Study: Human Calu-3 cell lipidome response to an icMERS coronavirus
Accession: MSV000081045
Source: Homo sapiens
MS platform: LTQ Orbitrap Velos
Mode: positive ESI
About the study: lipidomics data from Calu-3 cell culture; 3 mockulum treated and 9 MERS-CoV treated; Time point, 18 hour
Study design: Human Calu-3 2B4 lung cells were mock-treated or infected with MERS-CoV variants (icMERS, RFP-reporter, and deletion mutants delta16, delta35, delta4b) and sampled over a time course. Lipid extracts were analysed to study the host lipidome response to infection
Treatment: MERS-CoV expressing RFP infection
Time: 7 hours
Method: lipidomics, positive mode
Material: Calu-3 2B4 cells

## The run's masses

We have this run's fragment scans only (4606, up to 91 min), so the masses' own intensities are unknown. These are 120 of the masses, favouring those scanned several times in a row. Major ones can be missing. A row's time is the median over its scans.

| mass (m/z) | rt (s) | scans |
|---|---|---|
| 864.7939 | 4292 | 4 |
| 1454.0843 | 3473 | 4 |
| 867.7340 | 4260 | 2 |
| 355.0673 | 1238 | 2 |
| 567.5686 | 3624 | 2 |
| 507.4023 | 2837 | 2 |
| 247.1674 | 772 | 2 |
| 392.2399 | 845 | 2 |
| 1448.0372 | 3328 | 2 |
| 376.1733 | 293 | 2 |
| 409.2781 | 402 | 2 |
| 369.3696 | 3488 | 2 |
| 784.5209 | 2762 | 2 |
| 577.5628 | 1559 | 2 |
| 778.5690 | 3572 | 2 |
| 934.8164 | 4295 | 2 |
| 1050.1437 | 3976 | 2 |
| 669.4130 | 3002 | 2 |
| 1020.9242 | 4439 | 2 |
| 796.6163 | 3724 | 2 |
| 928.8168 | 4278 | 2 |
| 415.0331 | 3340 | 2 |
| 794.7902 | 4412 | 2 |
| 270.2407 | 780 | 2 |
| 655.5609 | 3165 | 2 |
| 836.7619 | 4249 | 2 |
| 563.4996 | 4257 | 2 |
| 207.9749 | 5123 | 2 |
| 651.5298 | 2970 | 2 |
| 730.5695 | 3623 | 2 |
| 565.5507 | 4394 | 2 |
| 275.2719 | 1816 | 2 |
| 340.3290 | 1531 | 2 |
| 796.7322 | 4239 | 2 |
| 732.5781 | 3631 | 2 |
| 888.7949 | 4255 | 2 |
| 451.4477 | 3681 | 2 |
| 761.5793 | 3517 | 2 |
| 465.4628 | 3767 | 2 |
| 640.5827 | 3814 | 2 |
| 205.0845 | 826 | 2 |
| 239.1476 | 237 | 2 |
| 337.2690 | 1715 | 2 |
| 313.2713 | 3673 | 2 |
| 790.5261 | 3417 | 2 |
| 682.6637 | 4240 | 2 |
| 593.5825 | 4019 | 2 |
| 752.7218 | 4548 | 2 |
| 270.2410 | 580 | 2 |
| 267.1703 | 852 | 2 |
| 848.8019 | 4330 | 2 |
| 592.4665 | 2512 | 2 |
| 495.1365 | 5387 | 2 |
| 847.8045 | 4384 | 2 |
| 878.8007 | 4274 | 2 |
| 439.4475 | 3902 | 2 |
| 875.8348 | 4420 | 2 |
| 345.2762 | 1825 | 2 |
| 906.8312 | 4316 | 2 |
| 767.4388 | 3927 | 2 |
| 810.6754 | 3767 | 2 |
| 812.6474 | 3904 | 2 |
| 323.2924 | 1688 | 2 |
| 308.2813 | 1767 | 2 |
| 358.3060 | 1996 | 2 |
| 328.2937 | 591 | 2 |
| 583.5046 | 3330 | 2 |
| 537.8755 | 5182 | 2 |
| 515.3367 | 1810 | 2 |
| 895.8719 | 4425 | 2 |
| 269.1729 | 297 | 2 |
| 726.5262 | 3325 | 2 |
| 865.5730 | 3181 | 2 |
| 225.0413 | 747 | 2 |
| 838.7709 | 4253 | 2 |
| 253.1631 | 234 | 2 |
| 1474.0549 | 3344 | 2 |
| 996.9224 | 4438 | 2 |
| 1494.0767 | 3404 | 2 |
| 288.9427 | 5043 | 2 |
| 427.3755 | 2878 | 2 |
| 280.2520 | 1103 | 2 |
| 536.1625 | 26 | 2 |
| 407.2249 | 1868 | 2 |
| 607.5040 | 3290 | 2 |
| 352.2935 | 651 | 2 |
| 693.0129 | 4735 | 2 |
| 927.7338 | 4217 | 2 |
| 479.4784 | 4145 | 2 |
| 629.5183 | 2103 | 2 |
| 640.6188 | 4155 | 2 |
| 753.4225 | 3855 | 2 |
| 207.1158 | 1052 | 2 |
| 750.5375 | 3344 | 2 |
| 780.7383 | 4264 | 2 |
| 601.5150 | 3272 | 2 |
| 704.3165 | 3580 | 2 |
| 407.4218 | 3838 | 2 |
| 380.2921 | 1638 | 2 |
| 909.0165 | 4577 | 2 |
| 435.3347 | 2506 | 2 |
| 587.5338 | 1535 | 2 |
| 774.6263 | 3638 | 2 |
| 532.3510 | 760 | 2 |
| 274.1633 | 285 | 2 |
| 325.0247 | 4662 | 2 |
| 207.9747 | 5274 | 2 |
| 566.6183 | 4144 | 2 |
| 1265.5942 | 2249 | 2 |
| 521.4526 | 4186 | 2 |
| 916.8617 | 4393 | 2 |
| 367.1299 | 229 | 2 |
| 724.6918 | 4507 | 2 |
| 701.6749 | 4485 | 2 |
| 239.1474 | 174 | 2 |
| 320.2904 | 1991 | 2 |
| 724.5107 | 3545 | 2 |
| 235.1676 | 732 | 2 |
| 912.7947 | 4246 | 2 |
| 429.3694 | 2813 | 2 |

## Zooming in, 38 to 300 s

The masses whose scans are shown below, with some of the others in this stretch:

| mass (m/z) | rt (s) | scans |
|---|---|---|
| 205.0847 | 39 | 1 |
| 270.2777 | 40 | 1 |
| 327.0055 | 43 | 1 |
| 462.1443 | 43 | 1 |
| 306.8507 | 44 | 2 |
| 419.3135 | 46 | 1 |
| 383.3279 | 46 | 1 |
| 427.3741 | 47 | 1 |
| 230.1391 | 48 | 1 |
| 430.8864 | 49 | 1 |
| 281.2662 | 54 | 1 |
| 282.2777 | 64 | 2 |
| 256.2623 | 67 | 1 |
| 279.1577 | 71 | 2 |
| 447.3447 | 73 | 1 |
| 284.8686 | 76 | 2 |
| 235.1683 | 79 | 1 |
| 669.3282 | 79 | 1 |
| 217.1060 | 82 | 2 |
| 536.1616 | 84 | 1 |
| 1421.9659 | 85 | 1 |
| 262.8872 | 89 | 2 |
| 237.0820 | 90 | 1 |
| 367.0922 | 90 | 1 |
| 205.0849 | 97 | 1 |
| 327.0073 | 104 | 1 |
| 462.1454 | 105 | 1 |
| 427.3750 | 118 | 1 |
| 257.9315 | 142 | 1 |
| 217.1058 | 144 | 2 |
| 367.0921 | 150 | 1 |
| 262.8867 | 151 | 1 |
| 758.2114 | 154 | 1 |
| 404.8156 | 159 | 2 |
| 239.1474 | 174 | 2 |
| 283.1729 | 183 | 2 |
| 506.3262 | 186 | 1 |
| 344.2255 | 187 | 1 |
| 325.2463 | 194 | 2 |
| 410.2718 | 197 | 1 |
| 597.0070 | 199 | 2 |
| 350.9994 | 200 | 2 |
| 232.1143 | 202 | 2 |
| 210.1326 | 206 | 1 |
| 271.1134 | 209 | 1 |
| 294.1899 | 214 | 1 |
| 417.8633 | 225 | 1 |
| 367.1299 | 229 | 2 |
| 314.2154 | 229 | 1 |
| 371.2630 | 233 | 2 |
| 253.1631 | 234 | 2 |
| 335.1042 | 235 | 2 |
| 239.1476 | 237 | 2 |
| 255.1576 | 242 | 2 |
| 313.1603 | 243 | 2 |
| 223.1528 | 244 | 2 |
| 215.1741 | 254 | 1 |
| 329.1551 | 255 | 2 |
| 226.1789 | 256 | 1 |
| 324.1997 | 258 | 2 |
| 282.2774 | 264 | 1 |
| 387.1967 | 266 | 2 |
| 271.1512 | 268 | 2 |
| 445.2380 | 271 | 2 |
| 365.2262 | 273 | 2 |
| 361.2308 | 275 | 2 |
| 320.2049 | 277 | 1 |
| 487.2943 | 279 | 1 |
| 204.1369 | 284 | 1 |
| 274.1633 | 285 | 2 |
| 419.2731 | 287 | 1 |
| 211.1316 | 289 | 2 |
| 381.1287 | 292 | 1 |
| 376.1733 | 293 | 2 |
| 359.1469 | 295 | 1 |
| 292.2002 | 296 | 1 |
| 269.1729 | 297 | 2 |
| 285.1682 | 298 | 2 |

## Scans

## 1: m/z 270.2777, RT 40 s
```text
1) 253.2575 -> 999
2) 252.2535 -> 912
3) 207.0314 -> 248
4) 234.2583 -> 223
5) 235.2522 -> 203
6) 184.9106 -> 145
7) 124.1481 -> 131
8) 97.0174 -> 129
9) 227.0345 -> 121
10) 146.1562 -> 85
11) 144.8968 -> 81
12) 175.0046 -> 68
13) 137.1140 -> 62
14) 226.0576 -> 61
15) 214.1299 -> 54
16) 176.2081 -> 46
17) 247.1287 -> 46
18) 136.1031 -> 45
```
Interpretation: Best ion formula, uncertain: C17H36NO+. This scan alone may not settle the call. Some main peaks are unassigned, so the spectrum may be mixed.

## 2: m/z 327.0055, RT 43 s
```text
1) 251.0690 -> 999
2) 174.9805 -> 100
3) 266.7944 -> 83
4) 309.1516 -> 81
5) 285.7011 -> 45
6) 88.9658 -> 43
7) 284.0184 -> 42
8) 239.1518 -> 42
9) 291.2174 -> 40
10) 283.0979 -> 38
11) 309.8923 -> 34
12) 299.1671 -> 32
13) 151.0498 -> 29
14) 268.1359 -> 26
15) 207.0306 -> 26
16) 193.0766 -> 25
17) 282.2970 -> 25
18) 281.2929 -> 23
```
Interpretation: Best ion formula, uncertain: C9H19Cl3O4P+. This scan alone may not settle the call. Some main peaks are unassigned, so the spectrum may be mixed.

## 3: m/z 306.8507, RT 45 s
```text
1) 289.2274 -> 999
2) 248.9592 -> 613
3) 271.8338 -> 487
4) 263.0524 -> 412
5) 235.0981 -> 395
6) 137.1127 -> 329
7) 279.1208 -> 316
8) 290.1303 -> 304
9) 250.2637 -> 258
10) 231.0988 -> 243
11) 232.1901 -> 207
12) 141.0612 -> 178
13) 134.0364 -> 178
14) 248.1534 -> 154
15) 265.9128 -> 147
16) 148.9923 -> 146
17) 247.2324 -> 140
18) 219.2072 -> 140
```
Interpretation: Reads as inorganic or metal-containing ion. This scan alone may not settle the call. Estimated probability 0.62.

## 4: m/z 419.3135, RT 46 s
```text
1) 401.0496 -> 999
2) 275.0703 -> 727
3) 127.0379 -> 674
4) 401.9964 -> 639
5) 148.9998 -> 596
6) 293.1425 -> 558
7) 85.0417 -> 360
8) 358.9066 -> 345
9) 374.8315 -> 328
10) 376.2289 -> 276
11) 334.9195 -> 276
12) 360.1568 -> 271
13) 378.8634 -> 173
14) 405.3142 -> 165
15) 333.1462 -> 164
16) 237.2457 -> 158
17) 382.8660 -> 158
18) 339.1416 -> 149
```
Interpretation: Best ion formula, uncertain: C26H43O4+. This scan alone may not settle the call. Some main peaks are unassigned, so the spectrum may be mixed.

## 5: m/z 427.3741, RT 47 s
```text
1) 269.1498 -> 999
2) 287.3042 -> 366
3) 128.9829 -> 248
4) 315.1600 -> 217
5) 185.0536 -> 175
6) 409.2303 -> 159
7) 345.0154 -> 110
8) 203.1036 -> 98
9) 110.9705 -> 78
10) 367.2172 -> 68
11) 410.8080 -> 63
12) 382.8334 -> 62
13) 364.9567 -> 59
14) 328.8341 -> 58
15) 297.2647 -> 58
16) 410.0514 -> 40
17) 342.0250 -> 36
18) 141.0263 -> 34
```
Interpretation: Best ion formula, uncertain: C26H51O4+. This scan alone may not settle the call. Some main peaks are unassigned, so the spectrum may be mixed.

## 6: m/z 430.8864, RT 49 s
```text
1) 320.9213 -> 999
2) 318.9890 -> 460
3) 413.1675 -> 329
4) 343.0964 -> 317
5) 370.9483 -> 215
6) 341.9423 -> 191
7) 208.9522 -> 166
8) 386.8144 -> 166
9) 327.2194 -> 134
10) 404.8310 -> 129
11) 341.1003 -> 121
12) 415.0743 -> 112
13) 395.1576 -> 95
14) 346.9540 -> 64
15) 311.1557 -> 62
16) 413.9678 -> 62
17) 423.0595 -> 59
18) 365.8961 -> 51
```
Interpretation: Reads as inorganic or metal-containing ion. This scan alone may not settle the call. Estimated probability 0.70.

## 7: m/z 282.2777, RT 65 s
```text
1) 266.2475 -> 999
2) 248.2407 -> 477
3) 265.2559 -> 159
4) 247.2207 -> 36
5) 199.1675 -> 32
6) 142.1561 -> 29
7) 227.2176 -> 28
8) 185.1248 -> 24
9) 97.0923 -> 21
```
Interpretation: A weak lead: FA 18:1 amide, C18H35NO, [M+H]+. This scan alone may not settle the call. Estimated probability 0.53.
Peaks: 266.2475 C17H32NO+ loss of CH4

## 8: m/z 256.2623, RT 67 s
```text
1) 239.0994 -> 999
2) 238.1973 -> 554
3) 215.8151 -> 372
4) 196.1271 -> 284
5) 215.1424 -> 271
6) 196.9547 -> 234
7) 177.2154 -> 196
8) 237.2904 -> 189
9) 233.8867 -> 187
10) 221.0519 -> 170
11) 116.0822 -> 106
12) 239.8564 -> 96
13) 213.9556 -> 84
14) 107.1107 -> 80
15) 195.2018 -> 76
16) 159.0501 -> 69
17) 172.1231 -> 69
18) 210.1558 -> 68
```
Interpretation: Best ion formula, uncertain: C16H34NO+. This scan alone may not settle the call. Some main peaks are unassigned, so the spectrum may be mixed.

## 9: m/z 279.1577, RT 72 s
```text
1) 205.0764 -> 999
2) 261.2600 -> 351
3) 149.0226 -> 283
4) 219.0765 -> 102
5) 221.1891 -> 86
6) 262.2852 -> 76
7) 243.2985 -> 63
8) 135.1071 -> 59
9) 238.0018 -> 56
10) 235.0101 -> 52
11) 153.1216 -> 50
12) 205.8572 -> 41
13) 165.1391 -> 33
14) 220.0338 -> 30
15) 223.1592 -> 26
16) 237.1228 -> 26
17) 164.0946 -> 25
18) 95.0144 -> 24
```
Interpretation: The ion is C16H23O4+. This scan alone may not settle the call. Some main peaks are unassigned, so the spectrum may be mixed.

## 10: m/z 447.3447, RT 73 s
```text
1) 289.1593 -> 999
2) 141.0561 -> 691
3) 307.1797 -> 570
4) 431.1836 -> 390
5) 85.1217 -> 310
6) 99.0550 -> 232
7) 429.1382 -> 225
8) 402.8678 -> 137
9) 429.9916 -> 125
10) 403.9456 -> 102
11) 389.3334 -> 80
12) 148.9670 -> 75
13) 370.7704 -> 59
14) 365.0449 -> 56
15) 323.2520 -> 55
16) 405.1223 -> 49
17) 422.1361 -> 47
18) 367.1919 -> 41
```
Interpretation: Best ion formula, uncertain: C28H47O4+. This scan alone may not settle the call. Some main peaks are unassigned, so the spectrum may be mixed.

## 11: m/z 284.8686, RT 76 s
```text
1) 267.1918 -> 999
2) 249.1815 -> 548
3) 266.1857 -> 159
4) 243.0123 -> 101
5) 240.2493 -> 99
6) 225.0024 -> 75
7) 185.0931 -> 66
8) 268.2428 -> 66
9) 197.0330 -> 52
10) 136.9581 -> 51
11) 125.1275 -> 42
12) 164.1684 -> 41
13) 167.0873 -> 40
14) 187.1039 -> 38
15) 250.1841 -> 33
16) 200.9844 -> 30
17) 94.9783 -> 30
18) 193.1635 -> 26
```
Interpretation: Reads as inorganic or metal-containing ion. This scan alone may not settle the call. Estimated probability 0.78.

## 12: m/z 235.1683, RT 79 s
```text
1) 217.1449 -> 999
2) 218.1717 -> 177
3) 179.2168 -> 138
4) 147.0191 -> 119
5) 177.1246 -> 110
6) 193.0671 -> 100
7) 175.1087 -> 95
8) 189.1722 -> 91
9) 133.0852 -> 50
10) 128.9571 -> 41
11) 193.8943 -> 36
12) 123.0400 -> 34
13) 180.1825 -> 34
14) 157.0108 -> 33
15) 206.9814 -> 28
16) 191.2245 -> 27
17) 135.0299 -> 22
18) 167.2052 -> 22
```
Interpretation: Best ion formula, uncertain: C15H23O2+. This scan alone may not settle the call. Some main peaks are unassigned, so the spectrum may be mixed.

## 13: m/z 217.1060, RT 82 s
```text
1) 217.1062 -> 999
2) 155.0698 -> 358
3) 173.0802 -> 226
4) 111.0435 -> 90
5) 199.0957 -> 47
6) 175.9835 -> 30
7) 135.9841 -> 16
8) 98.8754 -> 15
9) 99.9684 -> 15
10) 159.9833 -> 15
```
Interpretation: Best formula C10H16O5 as [M+H]+; not identified further.
Peaks: 111.0435 C6H7O2+ loss of C4H10O3; 155.0698 C8H11O3+ loss of C2H6O2; 173.0802 C8H13O4+ loss of C2H4O; 199.0957 C10H15O4+ loss of H2O; 217.1062 C10H17O5+ precursor

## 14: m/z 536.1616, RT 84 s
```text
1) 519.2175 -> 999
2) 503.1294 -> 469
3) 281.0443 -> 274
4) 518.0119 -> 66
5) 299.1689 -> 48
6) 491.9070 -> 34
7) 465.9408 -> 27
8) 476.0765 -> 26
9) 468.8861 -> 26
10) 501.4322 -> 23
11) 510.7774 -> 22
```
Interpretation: Reads as siloxane background ion. This scan alone may not settle the call. Estimated probability 0.93.

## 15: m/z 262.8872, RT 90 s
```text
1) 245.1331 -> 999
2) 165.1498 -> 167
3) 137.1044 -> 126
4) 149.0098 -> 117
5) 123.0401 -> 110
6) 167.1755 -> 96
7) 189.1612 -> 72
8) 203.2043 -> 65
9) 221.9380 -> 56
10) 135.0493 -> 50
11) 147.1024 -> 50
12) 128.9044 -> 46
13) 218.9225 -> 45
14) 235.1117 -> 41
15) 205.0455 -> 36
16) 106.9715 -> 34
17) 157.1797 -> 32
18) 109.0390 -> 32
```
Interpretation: Reads as inorganic or metal-containing ion. This scan alone may not settle the call. Estimated probability 0.78.

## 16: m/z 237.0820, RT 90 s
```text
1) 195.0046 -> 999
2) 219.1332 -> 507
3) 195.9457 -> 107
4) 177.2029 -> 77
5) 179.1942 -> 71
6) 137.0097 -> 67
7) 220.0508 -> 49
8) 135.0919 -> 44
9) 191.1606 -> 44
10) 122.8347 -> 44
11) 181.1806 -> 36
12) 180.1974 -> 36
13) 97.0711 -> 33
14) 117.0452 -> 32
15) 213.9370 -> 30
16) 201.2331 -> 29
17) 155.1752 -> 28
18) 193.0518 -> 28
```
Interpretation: Reads as inorganic or metal-containing ion. This scan alone may not settle the call. Estimated probability 0.91.

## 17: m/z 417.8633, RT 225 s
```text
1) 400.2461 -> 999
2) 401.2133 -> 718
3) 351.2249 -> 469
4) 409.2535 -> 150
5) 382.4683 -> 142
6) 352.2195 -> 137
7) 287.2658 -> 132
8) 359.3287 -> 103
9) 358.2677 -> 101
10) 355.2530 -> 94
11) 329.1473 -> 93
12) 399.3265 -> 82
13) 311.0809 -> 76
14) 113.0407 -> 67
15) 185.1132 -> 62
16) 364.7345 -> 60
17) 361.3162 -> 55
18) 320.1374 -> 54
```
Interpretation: Reads as inorganic or metal-containing ion. This scan alone may not settle the call. Estimated probability 0.77.

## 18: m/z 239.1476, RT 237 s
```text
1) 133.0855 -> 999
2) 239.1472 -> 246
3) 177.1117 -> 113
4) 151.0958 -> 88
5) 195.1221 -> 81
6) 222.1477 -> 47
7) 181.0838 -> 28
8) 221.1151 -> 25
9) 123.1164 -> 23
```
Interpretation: pentaethylene glycol, OCCOCCOCCOCCOCCO or a close isomer (C10H22O6, [M+H]+). Estimated probability 0.93. Class: Organooxygen compounds.
Possible structures for C10H22O6 [M+H]+ (probability): pentaethylene glycol, OCCOCCOCCOCCOCCO: 46%; other: 54%
Peaks: 133.0855 C6H13O3+ loss of C4H10O3; 151.0958 C6H15O4+ loss of C4H8O2; 177.1117 C8H17O4+ loss of C2H6O2; 195.1221 C8H19O5+ loss of C2H4O; 239.1472 C10H23O6+ precursor

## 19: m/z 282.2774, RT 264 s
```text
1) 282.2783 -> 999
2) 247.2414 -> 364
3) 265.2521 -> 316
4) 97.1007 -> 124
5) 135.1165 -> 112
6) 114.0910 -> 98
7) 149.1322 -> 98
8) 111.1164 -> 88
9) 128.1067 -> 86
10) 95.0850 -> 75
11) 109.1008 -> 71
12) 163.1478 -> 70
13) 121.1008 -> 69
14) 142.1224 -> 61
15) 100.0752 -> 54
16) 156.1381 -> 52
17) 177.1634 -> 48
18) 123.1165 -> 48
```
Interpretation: [M+H]+ of FA 18:1 amide, C18H35NO; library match, given at the level the spectrum supports. Double-bond position and branching are not determined.
Peaks: 95.0850 C7H11+ loss of C11H25NO; 97.1007 C7H13+ loss of C11H23NO; 100.0752 C5H10NO+ loss of C13H26; 109.1008 C8H13+ loss of C10H23NO; 111.1164 C8H15+ loss of C10H21NO; 114.0910 C6H12NO+ loss of C12H24; 121.1008 C9H13+; 123.1165 C9H15+ loss of C9H21NO; 128.1067 C7H14NO+ loss of C11H22; 135.1165 C10H15+; 142.1224 C8H16NO+ loss of C10H20; 149.1322 C11H17+; 156.1381 C9H18NO+ loss of C9H18; 247.2414 C18H31+ loss of H2O + NH3; 265.2521 C18H33O+ loss of NH3; 282.2783 C18H36NO+ precursor

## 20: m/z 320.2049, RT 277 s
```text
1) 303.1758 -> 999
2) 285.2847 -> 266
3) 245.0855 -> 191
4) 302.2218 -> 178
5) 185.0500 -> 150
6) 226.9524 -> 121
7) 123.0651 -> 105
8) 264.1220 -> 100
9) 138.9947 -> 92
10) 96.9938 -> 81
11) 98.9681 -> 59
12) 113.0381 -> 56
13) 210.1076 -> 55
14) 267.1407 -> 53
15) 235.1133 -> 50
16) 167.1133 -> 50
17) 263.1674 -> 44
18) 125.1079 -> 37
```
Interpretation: Best ion formula, uncertain: C15H30NO6+. This scan alone may not settle the call.

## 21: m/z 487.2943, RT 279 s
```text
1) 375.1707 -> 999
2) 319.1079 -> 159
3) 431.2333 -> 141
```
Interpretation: [M+H]+ of C29H43O4P; best candidate, uncertain: CC(C)(C)c1cc2c(c(C(C)(C)C)c1)OP(=O)(O)Oc1c(cc(C(C)(C)C)cc1C(C)(C)C)C2. Estimated probability 0.52. Class: Organic phosphoric acids and derivatives.
Possible structures for C29H43O4P [M+H]+ (probability): CC(C)(C)c1cc2c(c(C(C)(C)C)c1)OP(=O)(O)Oc1c(cc(C(C)(C)C)cc1C(C)(C)C)C2: 52%; CC(C)(C)c1ccc2c(C(C)(C)C)c1Cc1c(C(C)(C)C)ccc(c1C(C)(C)C)OP(=O)(O)O2: 4%; COP1(=O)Oc2c(cc(C(C)(C)C)cc2C(C)(C)C)-c2cc(C(C)(C)C)cc(C(C)(C)C)c2O1: 4%; CC(C)(C)c1cc2c(c(C(C)(C)C)c1)Cc1c(cc(C(C)(C)C)cc1C(C)(C)C)OP(=O)(O)O2: 4%; other: 36%
Peaks: 319.1079 C17H20O4P+ loss of C12H24; 375.1707 C21H28O4P+ loss of C8H16; 431.2333 C25H36O4P+ loss of C4H8

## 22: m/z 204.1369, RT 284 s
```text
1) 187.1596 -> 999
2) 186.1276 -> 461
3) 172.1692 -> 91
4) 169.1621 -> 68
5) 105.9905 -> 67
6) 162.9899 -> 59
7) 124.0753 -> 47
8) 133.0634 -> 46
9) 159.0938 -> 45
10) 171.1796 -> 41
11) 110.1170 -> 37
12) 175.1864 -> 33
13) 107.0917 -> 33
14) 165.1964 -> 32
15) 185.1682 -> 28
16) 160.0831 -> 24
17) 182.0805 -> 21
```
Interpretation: Best ion formula, uncertain: C13H18NO+. Some main peaks are unassigned, so the spectrum may be mixed.

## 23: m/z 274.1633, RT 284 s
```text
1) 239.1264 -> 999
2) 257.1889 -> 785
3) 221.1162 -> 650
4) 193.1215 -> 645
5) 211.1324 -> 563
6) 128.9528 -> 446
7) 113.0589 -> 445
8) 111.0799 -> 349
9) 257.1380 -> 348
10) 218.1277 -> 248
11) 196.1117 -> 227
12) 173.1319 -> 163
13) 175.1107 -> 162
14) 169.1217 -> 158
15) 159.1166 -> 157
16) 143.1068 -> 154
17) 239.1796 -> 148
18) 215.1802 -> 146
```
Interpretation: The ion is C13H24NO5+. Estimated probability 0.94.
Peaks: 111.0799 C7H11O+ loss of C6H13NO4; 113.0589 C6H9O2+ loss of C7H15NO3; 143.1068 C8H15O2+ loss of C5H9NO3; 159.1166 C12H15+; 169.1217 C10H17O2+ loss of C3H7NO3; 175.1107 C12H15O+; 193.1215 C12H17O2+; 211.1324 C12H19O3+ loss of CH5NO2; 221.1162 C13H17O3+ loss of 2 H2O + NH3; 239.1264 C13H19O4+ loss of H2O + NH3; 257.1380 C13H21O5+ loss of NH3

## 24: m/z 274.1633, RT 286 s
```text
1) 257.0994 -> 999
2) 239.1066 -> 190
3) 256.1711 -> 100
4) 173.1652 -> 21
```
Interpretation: The ion is C13H24NO5+. This scan alone may not settle the call. Some main peaks are unassigned, so the spectrum may be mixed.

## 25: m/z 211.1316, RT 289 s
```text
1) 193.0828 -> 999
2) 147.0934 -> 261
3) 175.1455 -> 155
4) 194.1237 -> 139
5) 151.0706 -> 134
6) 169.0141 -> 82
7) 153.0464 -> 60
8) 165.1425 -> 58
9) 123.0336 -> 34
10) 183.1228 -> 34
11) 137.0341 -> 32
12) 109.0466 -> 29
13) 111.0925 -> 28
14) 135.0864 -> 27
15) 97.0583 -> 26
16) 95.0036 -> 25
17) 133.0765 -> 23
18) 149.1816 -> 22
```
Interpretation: The ion is C12H19O3+. This scan alone may not settle the call. Some main peaks are unassigned, so the spectrum may be mixed.

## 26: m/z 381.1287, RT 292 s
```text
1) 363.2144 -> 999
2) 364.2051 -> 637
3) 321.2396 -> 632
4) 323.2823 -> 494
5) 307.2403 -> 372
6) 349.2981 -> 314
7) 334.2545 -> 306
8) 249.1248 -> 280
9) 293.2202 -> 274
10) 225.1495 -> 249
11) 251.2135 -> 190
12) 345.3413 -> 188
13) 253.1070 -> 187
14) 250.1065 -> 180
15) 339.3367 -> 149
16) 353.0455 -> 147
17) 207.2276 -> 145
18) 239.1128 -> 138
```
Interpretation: Best ion formula, uncertain: C20H22NaO6+.

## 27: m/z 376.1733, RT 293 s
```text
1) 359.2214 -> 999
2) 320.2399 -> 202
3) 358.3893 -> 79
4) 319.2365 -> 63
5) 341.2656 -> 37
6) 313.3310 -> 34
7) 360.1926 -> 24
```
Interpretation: Best ion formula, uncertain: C20H26NO6+. This scan alone may not settle the call. Some main peaks are unassigned, so the spectrum may be mixed.

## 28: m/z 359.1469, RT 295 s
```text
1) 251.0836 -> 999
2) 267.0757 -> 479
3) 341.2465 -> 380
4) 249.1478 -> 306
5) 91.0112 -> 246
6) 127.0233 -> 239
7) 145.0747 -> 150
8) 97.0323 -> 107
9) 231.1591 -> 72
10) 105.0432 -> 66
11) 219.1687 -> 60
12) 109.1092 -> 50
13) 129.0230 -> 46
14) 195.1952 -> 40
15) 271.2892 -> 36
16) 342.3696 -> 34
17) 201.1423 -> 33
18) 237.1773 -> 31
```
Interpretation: The ion is C20H23O6+. This scan alone may not settle the call. Some main peaks are unassigned, so the spectrum may be mixed.

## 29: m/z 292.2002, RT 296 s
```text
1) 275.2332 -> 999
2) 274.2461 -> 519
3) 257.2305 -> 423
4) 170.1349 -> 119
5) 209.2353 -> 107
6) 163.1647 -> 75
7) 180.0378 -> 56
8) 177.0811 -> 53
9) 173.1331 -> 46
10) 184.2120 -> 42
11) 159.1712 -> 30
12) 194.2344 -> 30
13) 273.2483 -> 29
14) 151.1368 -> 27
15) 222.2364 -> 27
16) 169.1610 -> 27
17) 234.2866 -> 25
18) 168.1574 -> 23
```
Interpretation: Best ion formula, uncertain: C16H26N3O2+. This scan alone may not settle the call. Some main peaks are unassigned, so the spectrum may be mixed.

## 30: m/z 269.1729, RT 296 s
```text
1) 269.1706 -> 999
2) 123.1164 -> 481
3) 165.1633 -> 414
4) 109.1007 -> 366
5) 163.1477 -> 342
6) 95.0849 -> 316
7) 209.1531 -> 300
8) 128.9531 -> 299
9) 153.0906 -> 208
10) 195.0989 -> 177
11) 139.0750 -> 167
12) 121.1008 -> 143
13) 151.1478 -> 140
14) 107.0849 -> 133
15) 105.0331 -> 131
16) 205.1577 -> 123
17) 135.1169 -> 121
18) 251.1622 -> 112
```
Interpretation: Losses from the precursor: C2H4O2 to 209.1531, CH2O2 + H2O to 205.1577, C6H10O4 to 123.1164. Small ions: 165.1633 C12H21+, 163.1477 C12H19+, 151.1478 C11H19+, 135.1169 C10H15+, 123.1164 C9H15+, 121.1008 C9H13+, 109.1007 C8H13+, 107.0849 C8H11+, 95.0849 C7H11+.

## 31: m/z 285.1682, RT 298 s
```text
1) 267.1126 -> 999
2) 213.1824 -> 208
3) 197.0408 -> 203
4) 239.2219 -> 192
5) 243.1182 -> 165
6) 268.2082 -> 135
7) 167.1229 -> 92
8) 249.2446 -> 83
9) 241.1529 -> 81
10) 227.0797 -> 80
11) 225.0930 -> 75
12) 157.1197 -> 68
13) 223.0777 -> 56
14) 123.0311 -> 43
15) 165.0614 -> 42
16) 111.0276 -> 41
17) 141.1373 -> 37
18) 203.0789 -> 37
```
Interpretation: Best ion formula, uncertain: C15H25O5+. This scan alone may not settle the call. Some main peaks are unassigned, so the spectrum may be mixed.

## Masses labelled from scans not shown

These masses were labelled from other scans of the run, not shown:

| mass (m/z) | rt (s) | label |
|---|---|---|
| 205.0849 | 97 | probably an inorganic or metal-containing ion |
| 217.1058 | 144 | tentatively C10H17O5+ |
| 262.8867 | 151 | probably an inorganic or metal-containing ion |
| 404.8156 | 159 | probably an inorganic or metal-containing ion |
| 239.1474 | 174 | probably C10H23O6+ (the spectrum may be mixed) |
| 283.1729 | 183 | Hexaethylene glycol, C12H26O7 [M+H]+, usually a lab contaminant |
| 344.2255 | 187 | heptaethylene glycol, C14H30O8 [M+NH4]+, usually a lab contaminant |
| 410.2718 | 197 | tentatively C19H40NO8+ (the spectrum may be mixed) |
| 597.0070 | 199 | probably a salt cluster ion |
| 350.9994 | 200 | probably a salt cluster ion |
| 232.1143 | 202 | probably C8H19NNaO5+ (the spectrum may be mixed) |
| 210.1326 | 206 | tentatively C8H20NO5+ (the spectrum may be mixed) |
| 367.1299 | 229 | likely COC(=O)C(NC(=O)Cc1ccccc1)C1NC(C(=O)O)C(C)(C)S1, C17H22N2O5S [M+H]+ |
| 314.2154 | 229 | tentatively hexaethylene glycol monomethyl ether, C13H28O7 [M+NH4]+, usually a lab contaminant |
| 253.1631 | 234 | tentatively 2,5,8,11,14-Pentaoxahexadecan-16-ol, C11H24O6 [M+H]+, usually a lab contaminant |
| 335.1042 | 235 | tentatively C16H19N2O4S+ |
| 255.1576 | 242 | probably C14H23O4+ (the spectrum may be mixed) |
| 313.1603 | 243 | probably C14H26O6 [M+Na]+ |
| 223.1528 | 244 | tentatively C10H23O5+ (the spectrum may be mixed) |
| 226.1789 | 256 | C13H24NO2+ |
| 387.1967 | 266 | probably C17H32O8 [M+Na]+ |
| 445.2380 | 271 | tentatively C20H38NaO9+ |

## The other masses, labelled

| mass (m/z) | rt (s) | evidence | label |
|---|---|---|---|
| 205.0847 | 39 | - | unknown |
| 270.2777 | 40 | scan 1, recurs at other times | tentatively C17H36NO+ (the spectrum may be mixed) (perhaps background, or a peak's tail) |
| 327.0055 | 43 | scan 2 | tentatively C9H19Cl3O4P+ (the spectrum may be mixed) |
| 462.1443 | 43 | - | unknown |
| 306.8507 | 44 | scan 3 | probably an inorganic or metal-containing ion |
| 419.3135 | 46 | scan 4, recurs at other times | tentatively C26H43O4+ (the spectrum may be mixed) (perhaps background, or a peak's tail) |
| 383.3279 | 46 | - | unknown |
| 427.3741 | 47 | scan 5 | tentatively C26H51O4+ (the spectrum may be mixed) |
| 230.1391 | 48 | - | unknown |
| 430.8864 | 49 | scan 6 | probably an inorganic or metal-containing ion |
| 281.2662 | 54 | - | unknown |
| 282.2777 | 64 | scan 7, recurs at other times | tentatively FA 18:1 amide, C18H35NO [M+H]+, usually a lab contaminant (perhaps background, or a peak's tail) |
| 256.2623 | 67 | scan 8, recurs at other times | tentatively C16H34NO+ (the spectrum may be mixed) (perhaps background, or a peak's tail) |
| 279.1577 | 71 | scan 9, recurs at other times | probably C16H23O4+ (the spectrum may be mixed) (perhaps background, or a peak's tail) |
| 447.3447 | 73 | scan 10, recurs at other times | tentatively C28H47O4+ (the spectrum may be mixed) (perhaps background, or a peak's tail) |
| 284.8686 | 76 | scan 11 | probably an inorganic or metal-containing ion |
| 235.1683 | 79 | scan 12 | tentatively C15H23O2+ (the spectrum may be mixed) |
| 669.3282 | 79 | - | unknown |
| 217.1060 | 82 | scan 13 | probably C10H16O5 [M+H]+ |
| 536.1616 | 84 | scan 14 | probably a siloxane background ion |
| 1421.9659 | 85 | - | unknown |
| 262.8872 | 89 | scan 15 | probably an inorganic or metal-containing ion |
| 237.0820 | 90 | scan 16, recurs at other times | probably an inorganic or metal-containing ion (perhaps background, or a peak's tail) |
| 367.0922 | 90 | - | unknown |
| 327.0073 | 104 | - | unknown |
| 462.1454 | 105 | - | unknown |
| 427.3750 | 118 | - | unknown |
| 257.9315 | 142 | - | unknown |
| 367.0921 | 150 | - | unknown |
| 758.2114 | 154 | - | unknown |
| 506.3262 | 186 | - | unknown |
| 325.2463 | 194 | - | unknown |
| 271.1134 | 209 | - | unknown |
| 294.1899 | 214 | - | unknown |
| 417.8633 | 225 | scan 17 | probably an inorganic or metal-containing ion |
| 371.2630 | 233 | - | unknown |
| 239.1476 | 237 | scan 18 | pentaethylene glycol or an isomer, C10H22O6 [M+H]+, usually a lab contaminant |
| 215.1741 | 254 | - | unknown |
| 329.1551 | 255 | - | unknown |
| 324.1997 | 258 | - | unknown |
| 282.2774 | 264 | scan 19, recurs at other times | putatively FA 18:1 amide, C18H35NO [M+H]+, usually a lab contaminant (perhaps background, or a peak's tail) |
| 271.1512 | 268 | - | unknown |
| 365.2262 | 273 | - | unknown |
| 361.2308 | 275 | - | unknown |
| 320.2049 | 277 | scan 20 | tentatively C15H30NO6+ |
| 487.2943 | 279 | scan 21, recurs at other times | tentatively CC(C)(C)c1cc2c(c(C(C)(C)C)c1)OP(=O)(O)Oc1c(cc(C(C)(C)C)cc1C(C)(C)C)C2, C29H43O4P [M+H]+, usually a lab contaminant (perhaps background, or a peak's tail) |
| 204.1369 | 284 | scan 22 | tentatively C13H18NO+ (the spectrum may be mixed) |
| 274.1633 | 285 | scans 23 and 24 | C13H24NO5+ |
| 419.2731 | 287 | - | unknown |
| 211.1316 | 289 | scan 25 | probably C12H19O3+ (the spectrum may be mixed) |
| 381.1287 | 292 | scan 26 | tentatively C20H22NaO6+ |
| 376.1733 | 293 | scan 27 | tentatively C20H26NO6+ (the spectrum may be mixed) |
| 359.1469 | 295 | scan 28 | probably C20H23O6+ (the spectrum may be mixed) |
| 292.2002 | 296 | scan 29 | tentatively C16H26N3O2+ (the spectrum may be mixed) |
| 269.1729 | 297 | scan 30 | unknown |
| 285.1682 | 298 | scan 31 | tentatively C15H25O5+ (the spectrum may be mixed) |